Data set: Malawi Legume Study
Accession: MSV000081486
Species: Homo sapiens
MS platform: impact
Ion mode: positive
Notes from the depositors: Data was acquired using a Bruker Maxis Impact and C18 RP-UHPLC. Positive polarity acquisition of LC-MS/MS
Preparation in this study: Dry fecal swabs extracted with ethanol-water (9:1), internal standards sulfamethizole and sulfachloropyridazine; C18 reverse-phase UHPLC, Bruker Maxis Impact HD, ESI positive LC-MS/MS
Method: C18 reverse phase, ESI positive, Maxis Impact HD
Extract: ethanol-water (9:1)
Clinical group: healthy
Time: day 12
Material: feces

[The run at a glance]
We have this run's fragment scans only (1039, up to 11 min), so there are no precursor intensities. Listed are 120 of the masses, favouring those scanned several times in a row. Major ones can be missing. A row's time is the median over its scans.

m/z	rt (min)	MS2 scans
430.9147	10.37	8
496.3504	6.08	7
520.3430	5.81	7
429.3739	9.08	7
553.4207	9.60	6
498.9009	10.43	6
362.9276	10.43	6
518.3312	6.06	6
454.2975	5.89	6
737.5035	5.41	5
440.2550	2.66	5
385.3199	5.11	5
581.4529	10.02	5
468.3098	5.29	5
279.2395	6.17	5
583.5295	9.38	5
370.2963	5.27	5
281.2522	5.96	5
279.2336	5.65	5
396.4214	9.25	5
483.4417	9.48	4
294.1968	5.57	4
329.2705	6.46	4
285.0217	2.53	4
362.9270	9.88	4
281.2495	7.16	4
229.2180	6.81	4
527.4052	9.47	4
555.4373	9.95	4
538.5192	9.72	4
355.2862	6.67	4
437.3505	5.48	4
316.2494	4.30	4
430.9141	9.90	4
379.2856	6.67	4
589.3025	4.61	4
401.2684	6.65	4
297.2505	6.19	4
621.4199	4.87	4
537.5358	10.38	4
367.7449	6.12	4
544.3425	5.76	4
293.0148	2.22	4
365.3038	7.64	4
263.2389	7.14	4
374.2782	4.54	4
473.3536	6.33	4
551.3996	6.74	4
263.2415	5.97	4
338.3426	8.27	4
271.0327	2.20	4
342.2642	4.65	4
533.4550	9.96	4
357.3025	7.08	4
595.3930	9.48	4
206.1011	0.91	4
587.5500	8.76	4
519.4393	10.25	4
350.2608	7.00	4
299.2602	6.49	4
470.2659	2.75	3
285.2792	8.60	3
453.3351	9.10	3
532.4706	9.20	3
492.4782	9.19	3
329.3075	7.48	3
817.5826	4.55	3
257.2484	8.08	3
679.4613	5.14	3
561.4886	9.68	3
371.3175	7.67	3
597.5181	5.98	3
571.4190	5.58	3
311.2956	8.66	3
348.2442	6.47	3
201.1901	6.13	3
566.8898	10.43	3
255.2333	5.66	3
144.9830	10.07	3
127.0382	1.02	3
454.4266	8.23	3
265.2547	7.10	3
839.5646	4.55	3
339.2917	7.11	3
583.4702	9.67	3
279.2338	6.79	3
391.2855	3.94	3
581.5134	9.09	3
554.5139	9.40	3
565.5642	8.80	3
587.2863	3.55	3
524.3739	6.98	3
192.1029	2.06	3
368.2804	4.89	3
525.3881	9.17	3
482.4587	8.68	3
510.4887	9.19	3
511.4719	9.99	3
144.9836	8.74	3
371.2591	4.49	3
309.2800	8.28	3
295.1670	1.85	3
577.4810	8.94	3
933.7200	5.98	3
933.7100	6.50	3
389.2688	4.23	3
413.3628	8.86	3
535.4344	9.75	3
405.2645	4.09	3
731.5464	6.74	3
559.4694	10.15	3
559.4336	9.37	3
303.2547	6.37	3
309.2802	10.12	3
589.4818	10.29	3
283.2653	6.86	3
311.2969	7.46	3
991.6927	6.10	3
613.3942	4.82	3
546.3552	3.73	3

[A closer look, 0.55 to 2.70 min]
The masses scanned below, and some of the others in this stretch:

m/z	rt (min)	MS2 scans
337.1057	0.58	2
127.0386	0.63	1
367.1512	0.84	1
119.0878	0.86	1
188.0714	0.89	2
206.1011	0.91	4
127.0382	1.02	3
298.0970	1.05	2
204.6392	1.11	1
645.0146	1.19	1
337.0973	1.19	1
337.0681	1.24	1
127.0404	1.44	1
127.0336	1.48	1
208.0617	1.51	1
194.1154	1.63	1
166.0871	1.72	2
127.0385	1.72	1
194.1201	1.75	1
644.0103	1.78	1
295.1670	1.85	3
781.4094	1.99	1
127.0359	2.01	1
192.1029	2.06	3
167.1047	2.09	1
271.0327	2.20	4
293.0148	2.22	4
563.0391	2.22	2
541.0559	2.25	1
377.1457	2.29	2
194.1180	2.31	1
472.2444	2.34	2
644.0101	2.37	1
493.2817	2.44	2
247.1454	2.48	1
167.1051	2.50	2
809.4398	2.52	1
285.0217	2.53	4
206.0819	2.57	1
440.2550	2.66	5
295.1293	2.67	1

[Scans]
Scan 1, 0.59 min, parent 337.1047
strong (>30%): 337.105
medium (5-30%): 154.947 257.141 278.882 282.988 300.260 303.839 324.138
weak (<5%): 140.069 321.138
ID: Best ion formula, uncertain: C18H18NaO5+. Another ion of the same compound would help confirm this.

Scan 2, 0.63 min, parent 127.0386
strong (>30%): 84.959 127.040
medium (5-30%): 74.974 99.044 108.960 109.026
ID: Best ion formula, uncertain: C6H7O3+. This scan alone may not settle the call.

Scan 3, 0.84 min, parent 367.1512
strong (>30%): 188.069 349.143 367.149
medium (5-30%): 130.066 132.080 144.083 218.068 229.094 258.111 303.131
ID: Best ion formula, uncertain: C17H23N2O7+. This scan alone may not settle the call.
Fragment ions:
- m/z 130.066 C9H8N+
- m/z 132.080 C9H10N+
- m/z 144.083 C10H10N+
- m/z 218.068 C8H12NO6+
- m/z 349.143 C17H21N2O6+ (H2O lost)
- m/z 367.149 C17H23N2O7+ precursor
Possible structures for C17H22N2O7 [M+H]+ (probability):
- 1-beta-D-Glucopyranosyl-L-tryptophan, NC(Cc1cn(C2OC(CO)C(O)C(O)C2O)c2ccccc12)C(=O)O, p=0.11
- O=C(O)C(Cc1c[nH]c2ccccc12)NCC1(O)OCC(O)C(O)C1O, p=0.03
- other, p=0.86

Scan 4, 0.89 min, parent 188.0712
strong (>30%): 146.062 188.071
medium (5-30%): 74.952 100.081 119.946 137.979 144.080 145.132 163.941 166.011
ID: Ion formula C11H10NO2+; adduct and structure open.

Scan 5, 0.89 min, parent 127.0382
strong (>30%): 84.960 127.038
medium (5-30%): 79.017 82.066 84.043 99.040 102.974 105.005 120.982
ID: Reads as inorganic or metal-containing ion.

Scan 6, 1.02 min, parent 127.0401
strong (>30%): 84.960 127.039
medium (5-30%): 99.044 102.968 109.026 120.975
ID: Best ion formula, uncertain: C6H7O3+. This scan alone may not settle the call.

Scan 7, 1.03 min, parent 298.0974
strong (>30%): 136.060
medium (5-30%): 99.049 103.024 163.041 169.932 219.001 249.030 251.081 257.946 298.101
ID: Best ion formula, uncertain: C11H16N5O3S+.
Possible structures for C11H15N5O3S [M+H]+ (probability):
- 5'-methylthioadenosine, CSCC1OC(n2cnc3c(N)ncnc32)C(O)C1O, p=0.38
- CSC1C(O)C(CO)OC1n1cnc2c(N)ncnc21, p=0.05
- other, p=0.57

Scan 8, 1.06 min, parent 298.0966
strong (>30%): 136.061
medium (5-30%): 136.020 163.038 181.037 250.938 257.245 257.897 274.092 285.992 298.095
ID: Tentatively 5'-methylthioadenosine, CSCC1OC(n2cnc3c(N)ncnc32)C(O)C1O or a related isomer (C11H15N5O3S, [M+H]+). This scan alone may not settle the call.
Fragment ions:
- m/z 136.061 C5H6N5+
- m/z 181.037 C6H5N4O3+
- m/z 298.095 C11H16N5O3S+ precursor
Possible structures for C11H15N5O3S [M+H]+ (probability):
- 5'-methylthioadenosine, CSCC1OC(n2cnc3c(N)ncnc32)C(O)C1O, p=0.21
- other, p=0.79

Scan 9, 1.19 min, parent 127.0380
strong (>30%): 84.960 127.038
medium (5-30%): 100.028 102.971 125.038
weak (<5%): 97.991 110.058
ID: Reads as inorganic or metal-containing ion.

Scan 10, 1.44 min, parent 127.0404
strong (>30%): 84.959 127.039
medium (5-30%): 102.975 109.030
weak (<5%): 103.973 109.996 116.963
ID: Reads as inorganic or metal-containing ion.

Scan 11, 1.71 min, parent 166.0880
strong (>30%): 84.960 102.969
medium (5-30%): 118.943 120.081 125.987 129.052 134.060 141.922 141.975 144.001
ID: Ion formula C9H12NO2+; adduct and structure open. Much of the strong signal is not assigned to this ion.

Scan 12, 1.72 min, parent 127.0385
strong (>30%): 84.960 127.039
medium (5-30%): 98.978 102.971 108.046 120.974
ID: Best ion formula, uncertain: C6H7O3+. This scan alone may not settle the call.

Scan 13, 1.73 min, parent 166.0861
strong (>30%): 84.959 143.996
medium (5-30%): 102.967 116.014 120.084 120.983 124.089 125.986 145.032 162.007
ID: Ion formula C9H12NO2+; adduct and structure open. Much of the strong signal is not assigned to this ion.

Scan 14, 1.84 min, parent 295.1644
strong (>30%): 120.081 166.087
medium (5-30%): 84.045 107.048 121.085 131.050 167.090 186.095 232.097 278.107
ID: Likely formula C15H22N2O4 ([M+H]+, ion C15H23N2O4+).
Fragment ions:
- m/z 84.045 C4H6NO+
- m/z 107.048 C7H7O+
- m/z 120.081 C8H10N+
- m/z 131.050 C9H7O+
- m/z 166.087 C9H12NO2+
- m/z 232.097 C13H14NO3+

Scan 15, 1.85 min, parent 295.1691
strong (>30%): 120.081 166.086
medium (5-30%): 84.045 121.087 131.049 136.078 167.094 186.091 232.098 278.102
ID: Best ion formula, uncertain: C15H23N2O4+.
Fragment ions:
- m/z 84.045 C4H6NO+
- m/z 120.081 C8H10N+
- m/z 131.049 C9H7O+
- m/z 136.078 C8H10NO+
- m/z 166.086 C9H12NO2+
- m/z 186.091 C12H12NO+
- m/z 232.098 C13H14NO3+

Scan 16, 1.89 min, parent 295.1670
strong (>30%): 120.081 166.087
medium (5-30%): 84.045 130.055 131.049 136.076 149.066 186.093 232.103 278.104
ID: Likely formula C15H22N2O4 ([M+H]+, ion C15H23N2O4+). Class: Carboxylic acids and derivatives.
Fragment ions:
- m/z 84.045 C4H6NO+
- m/z 120.081 C8H10N+
- m/z 131.049 C9H7O+
- m/z 136.076 C8H10NO+
- m/z 166.087 C9H12NO2+
- m/z 186.093 C12H12NO+

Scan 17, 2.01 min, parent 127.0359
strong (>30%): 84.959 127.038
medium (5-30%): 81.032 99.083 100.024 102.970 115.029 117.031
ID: Reads as inorganic or metal-containing ion. This scan alone may not settle the call.

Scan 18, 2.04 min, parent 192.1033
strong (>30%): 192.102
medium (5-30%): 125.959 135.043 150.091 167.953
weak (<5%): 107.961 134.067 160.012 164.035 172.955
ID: Best ion formula, uncertain: C11H14NO2+.

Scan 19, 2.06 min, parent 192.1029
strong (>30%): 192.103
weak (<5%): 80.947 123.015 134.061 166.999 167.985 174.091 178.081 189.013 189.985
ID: Best ion formula, uncertain: C11H14NO2+.

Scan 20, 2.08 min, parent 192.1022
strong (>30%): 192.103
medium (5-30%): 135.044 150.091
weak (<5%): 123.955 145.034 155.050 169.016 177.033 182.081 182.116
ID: Ion formula C11H14NO2+; adduct and structure open. This scan alone may not settle the call.

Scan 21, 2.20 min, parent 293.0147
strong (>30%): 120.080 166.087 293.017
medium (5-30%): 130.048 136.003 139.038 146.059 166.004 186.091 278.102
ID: Likely sulfamethizole, Cc1nnc(NS(=O)(=O)c2ccc(N)cc2)s1 or a close isomer (C9H10N4O2S2, [M+Na]+). This scan alone may not settle the call.
Fragment ions:
- m/z 120.080 C8H10N+
- m/z 146.059 C7H9NNaO+
- m/z 166.004 C4H5N3NaOS+
- m/z 293.017 C9H10N4NaO2S2+ precursor
Possible structures for C9H10N4O2S2 [M+Na]+ (probability):
- sulfamethizole, Cc1nnc(NS(=O)(=O)c2ccc(N)cc2)s1, p=0.24
- other, p=0.76

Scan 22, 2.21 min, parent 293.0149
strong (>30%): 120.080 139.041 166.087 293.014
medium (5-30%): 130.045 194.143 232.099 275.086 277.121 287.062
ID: Likely sulfamethizole, Cc1nnc(NS(=O)(=O)c2ccc(N)cc2)s1 or a close isomer (C9H10N4O2S2, [M+Na]+). This scan alone may not settle the call.
Fragment ions:
- m/z 130.045 C4H8N3S+
- m/z 293.014 C9H10N4NaO2S2+ precursor
Possible structures for C9H10N4O2S2 [M+Na]+ (probability):
- sulfamethizole, Cc1nnc(NS(=O)(=O)c2ccc(N)cc2)s1, p=0.24
- other, p=0.76

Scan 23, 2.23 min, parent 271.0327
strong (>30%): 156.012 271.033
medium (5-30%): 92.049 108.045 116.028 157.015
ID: Appears at about the same time as scan 21, and together they fit one molecule, C9H10N4O2S2, as [M+Na]+ there and [M+H]+ here. Level 2: sulfamethizole | C9H10N4O2S2 | [M+H]+ | Cc1nnc(NS(=O)(=O)c2ccc(N)cc2)s1.
Fragment ions:
- m/z 92.049 C6H6N+ (piece *c1ccc(N)cc1)
- m/z 108.045 C6H6NO+
- m/z 116.028 C3H6N3S+
- m/z 156.012 C6H6NO2S+ (piece *S(=O)(=O)c1ccc(N)cc1)
- m/z 271.033 C9H11N4O2S2+ precursor

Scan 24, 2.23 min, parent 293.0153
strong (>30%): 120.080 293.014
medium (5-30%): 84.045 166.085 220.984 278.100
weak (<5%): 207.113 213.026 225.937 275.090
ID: Likely sulfamethizole, Cc1nnc(NS(=O)(=O)c2ccc(N)cc2)s1 or a close isomer (C9H10N4O2S2, [M+Na]+). This scan alone may not settle the call.
Fragment ions:
- m/z 84.045 C4H6NO+
- m/z 120.080 C8H10N+
- m/z 293.014 C9H10N4NaO2S2+ precursor
Possible structures for C9H10N4O2S2 [M+Na]+ (probability):
- sulfamethizole, Cc1nnc(NS(=O)(=O)c2ccc(N)cc2)s1, p=0.24
- other, p=0.76

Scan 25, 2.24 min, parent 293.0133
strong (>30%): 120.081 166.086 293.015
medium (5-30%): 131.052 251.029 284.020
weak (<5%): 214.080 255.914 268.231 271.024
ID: Likely sulfamethizole, Cc1nnc(NS(=O)(=O)c2ccc(N)cc2)s1 or a close isomer (C9H10N4O2S2, [M+Na]+). This scan alone may not settle the call.
Fragment ions:
- m/z 120.081 C8H10N+
- m/z 293.015 C9H10N4NaO2S2+ precursor
Possible structures for C9H10N4O2S2 [M+Na]+ (probability):
- sulfamethizole, Cc1nnc(NS(=O)(=O)c2ccc(N)cc2)s1, p=0.24
- other, p=0.76

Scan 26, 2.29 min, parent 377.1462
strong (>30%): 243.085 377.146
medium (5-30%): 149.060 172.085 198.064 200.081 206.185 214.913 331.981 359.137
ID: Likely Riboflavin, Cc1cc2nc3c(=O)[nH]c(=O)nc-3n(CC(O)C(O)C(O)CO)c2cc1C (C17H20N4O6, [M+H]+).
Fragment ions:
- m/z 149.060 C9H9O2+
- m/z 359.137 C17H19N4O5+ (H2O lost)
Possible structures for C17H20N4O6 [M+H]+ (probability):
- Riboflavin, Cc1cc2nc3c(=O)[nH]c(=O)nc-3n(CC(O)C(O)C(O)CO)c2cc1C, p=0.71
- Cc1cc2nc3[nH]c(=O)n(CC(O)C(O)C(O)CO)c(=O)c3nc2cc1C, p=0.07
- Cc1cc2nc(-c3nnco3)c(=O)n(CC(O)C(O)C(O)CO)c2cc1C, p=0.06
- Cc1cccc2c1nc1c(=O)n(C)c(=O)nc-1n2CC(O)C(O)C(O)CO, p=0.04
- other, p=0.12

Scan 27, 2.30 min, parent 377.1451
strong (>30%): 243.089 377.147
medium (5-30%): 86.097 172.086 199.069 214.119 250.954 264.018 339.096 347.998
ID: Best ion formula, uncertain: C17H21N4O6+. This scan alone may not settle the call.

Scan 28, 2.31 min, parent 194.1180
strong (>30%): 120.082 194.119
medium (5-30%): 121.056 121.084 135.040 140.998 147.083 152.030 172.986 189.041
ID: Ion formula C11H16NO2+; adduct and structure open. This scan alone may not settle the call.

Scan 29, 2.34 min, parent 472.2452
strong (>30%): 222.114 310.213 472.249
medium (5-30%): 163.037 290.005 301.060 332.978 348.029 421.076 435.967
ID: Ion formula C25H34N3O6+; adduct and structure open. This scan alone may not settle the call.

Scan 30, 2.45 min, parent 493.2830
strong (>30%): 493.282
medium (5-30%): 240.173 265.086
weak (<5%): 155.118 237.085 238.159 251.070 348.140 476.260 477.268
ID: Tentatively O=C1C2c3cc(ccc3OC2c2ccc(O)cc2)C2CC(O)=NCCCN1CCCCNCCCN2 or a related isomer (C28H36N4O4, [M+H]+). This scan alone may not settle the call.
Fragment ions:
- m/z 155.118 C8H15N2O+
- m/z 240.173 C12H22N3O2+
- m/z 265.086 C17H13O3+
- m/z 476.260 C28H34N3O4+ (NH3 lost)
- m/z 493.282 C28H37N4O4+ precursor
Possible structures for C28H36N4O4 [M+H]+ (probability):
- O=C1C2c3cc(ccc3OC2c2ccc(O)cc2)C2CC(O)=NCCCN1CCCCNCCCN2, p=0.38
- O=C1CC2NCCCNCCCCN(CCCN1)C(=O)C1c3c(cccc32)OC1c1ccc(O)cc1, p=0.11
- O=C1CC2NCCCNCCCCN(CCCN1)C(=O)C=Cc1ccc(O)c(c1)Oc1ccc2cc1, p=0.05
- other, p=0.46

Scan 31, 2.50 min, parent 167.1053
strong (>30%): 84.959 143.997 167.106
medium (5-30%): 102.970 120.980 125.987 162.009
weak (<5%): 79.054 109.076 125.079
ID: Reads as inorganic or metal-containing ion. This scan alone may not settle the call.

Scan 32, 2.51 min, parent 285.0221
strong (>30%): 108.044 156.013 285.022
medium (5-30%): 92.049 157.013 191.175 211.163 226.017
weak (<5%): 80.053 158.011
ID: [M+H]+ of C10H9ClN4O2S; best candidate, uncertain: Sulfachloropyridazine, Nc1ccc(S(=O)(=O)Nc2ccc(Cl)nn2)cc1. This scan alone may not settle the call.
Fragment ions:
- m/z 92.049 C6H6N+
- m/z 108.044 C6H6NO+
- m/z 156.013 C6H6NO2S+
- m/z 158.011 C5H5ClN3O+
- m/z 285.022 C10H10ClN4O2S+ precursor
Possible structures for C10H9ClN4O2S [M+H]+ (probability):
- Sulfachloropyridazine, Nc1ccc(S(=O)(=O)Nc2ccc(Cl)nn2)cc1, p=0.54
- Sulfaclozine, Nc1ccc(S(=O)(=O)Nc2cncc(Cl)n2)cc1, p=0.33
- sulfachlorpyrazine, Nc1ccc(S(=O)(=O)Nc2cnc(Cl)cn2)cc1, p=0.03
- other, p=0.10

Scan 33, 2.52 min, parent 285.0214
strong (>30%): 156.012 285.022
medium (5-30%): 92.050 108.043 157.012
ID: Likely Sulfachloropyridazine, Nc1ccc(S(=O)(=O)Nc2ccc(Cl)nn2)cc1 (C10H9ClN4O2S, [M+H]+). Class: Benzene and substituted derivatives.
Fragment ions:
- m/z 92.050 C6H6N+ (piece *c1ccc(N)cc1)
- m/z 156.012 C6H6NO2S+ (piece *S(=O)(=O)c1ccc(N)cc1)
- m/z 285.022 C10H10ClN4O2S+ precursor
Possible structures for C10H9ClN4O2S [M+H]+ (probability):
- Sulfachloropyridazine, Nc1ccc(S(=O)(=O)Nc2ccc(Cl)nn2)cc1, p=0.87
- Sulfaclozine, Nc1ccc(S(=O)(=O)Nc2cncc(Cl)n2)cc1, p=0.04
- other, p=0.09

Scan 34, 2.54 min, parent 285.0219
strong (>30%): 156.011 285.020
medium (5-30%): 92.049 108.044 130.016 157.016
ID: Likely Sulfachloropyridazine, Nc1ccc(S(=O)(=O)Nc2ccc(Cl)nn2)cc1 (C10H9ClN4O2S, [M+H]+).
Fragment ions:
- m/z 92.049 C6H6N+ (piece *c1ccc(N)cc1)
- m/z 130.016 C4H5ClN3+ (piece *Nc1ccc(Cl)nn1)
- m/z 156.011 C6H6NO2S+ (piece *S(=O)(=O)c1ccc(N)cc1)
- m/z 285.020 C10H10ClN4O2S+ precursor
Possible structures for C10H9ClN4O2S [M+H]+ (probability):
- Sulfachloropyridazine, Nc1ccc(S(=O)(=O)Nc2ccc(Cl)nn2)cc1, p=0.89
- Sulfaclozine, Nc1ccc(S(=O)(=O)Nc2cncc(Cl)n2)cc1, p=0.04
- other, p=0.07

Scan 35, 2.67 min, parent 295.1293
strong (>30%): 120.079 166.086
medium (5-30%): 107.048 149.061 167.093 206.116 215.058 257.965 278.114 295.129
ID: [M+H]+ of C14H18N2O5; best candidate, uncertain: Glutamylphenylalanine, NC(CCC(=O)NC(Cc1ccccc1)C(=O)O)C(=O)O. Class: Carboxylic acids and derivatives.
Fragment ions:
- m/z 149.061 C9H9O2+
- m/z 166.086 C9H12NO2+
- m/z 167.093 C6H15O5+
- m/z 295.129 C14H19N2O5+ precursor
Possible structures for C14H18N2O5 [M+H]+ (probability):
- Glutamylphenylalanine, NC(CCC(=O)NC(Cc1ccccc1)C(=O)O)C(=O)O, p=0.58
- 4-amino-4-[(1-carboxy-2-phenylethyl)carbamoyl]butanoic acid, NC(CCC(=O)O)C(=O)NC(Cc1ccccc1)C(=O)O, p=0.04
- other, p=0.38

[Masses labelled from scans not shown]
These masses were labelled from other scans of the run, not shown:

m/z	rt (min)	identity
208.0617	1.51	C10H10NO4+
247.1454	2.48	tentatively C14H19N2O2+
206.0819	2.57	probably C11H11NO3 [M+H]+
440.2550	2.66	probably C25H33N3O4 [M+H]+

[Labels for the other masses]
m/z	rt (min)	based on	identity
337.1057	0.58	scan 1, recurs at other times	tentatively C18H18NaO5+ (perhaps background, or a peak's tail)
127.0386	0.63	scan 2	tentatively C6H7O3+
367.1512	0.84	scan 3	tentatively C17H23N2O7+
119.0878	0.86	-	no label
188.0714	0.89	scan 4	probably C11H10NO2+
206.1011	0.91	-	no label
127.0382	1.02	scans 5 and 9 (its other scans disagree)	probably an inorganic or metal-containing ion
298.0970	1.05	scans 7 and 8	tentatively 5'-methylthioadenosine or an isomer, C11H15N5O3S [M+H]+
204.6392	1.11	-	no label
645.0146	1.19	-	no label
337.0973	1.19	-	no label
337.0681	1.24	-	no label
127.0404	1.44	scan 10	probably an inorganic or metal-containing ion
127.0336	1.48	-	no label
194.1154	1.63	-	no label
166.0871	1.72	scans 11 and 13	probably C9H12NO2+ (the spectrum may be mixed)
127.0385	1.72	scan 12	tentatively C6H7O3+
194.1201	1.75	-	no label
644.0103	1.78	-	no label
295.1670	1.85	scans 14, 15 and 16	probably C15H22N2O4 [M+H]+
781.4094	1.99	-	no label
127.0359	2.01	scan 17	probably an inorganic or metal-containing ion
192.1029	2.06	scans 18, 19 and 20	tentatively C11H14NO2+
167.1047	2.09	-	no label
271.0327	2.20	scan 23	putatively sulfamethizole, C9H10N4O2S2 [M+H]+, often an added standard
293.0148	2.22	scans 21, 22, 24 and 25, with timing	probably [M+Na]+ of the molecule that gives 271.0327 (putatively sulfamethizole), often an added standard
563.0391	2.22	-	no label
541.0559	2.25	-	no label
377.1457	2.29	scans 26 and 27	likely Riboflavin, C17H20N4O6 [M+H]+
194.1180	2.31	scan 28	probably C11H16NO2+
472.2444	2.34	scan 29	probably C25H34N3O6+
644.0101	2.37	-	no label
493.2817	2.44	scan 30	tentatively O=C1C2c3cc(ccc3OC2c2ccc(O)cc2)C2CC(O)=NCCCN1CCCCNCCCN2 or an isomer, C28H36N4O4 [M+H]+
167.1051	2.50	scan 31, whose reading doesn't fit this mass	no label
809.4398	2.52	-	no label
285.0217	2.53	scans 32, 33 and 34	likely Sulfachloropyridazine, C10H9ClN4O2S [M+H]+, often an added standard
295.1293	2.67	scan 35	tentatively Glutamylphenylalanine, C14H18N2O5 [M+H]+

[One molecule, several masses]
- At 2.20 min, 2 masses probably come from one molecule, putatively sulfamethizole (C9H10N4O2S2), often an added standard: 271.0327 [M+H]+ and 293.0148 [M+Na]+.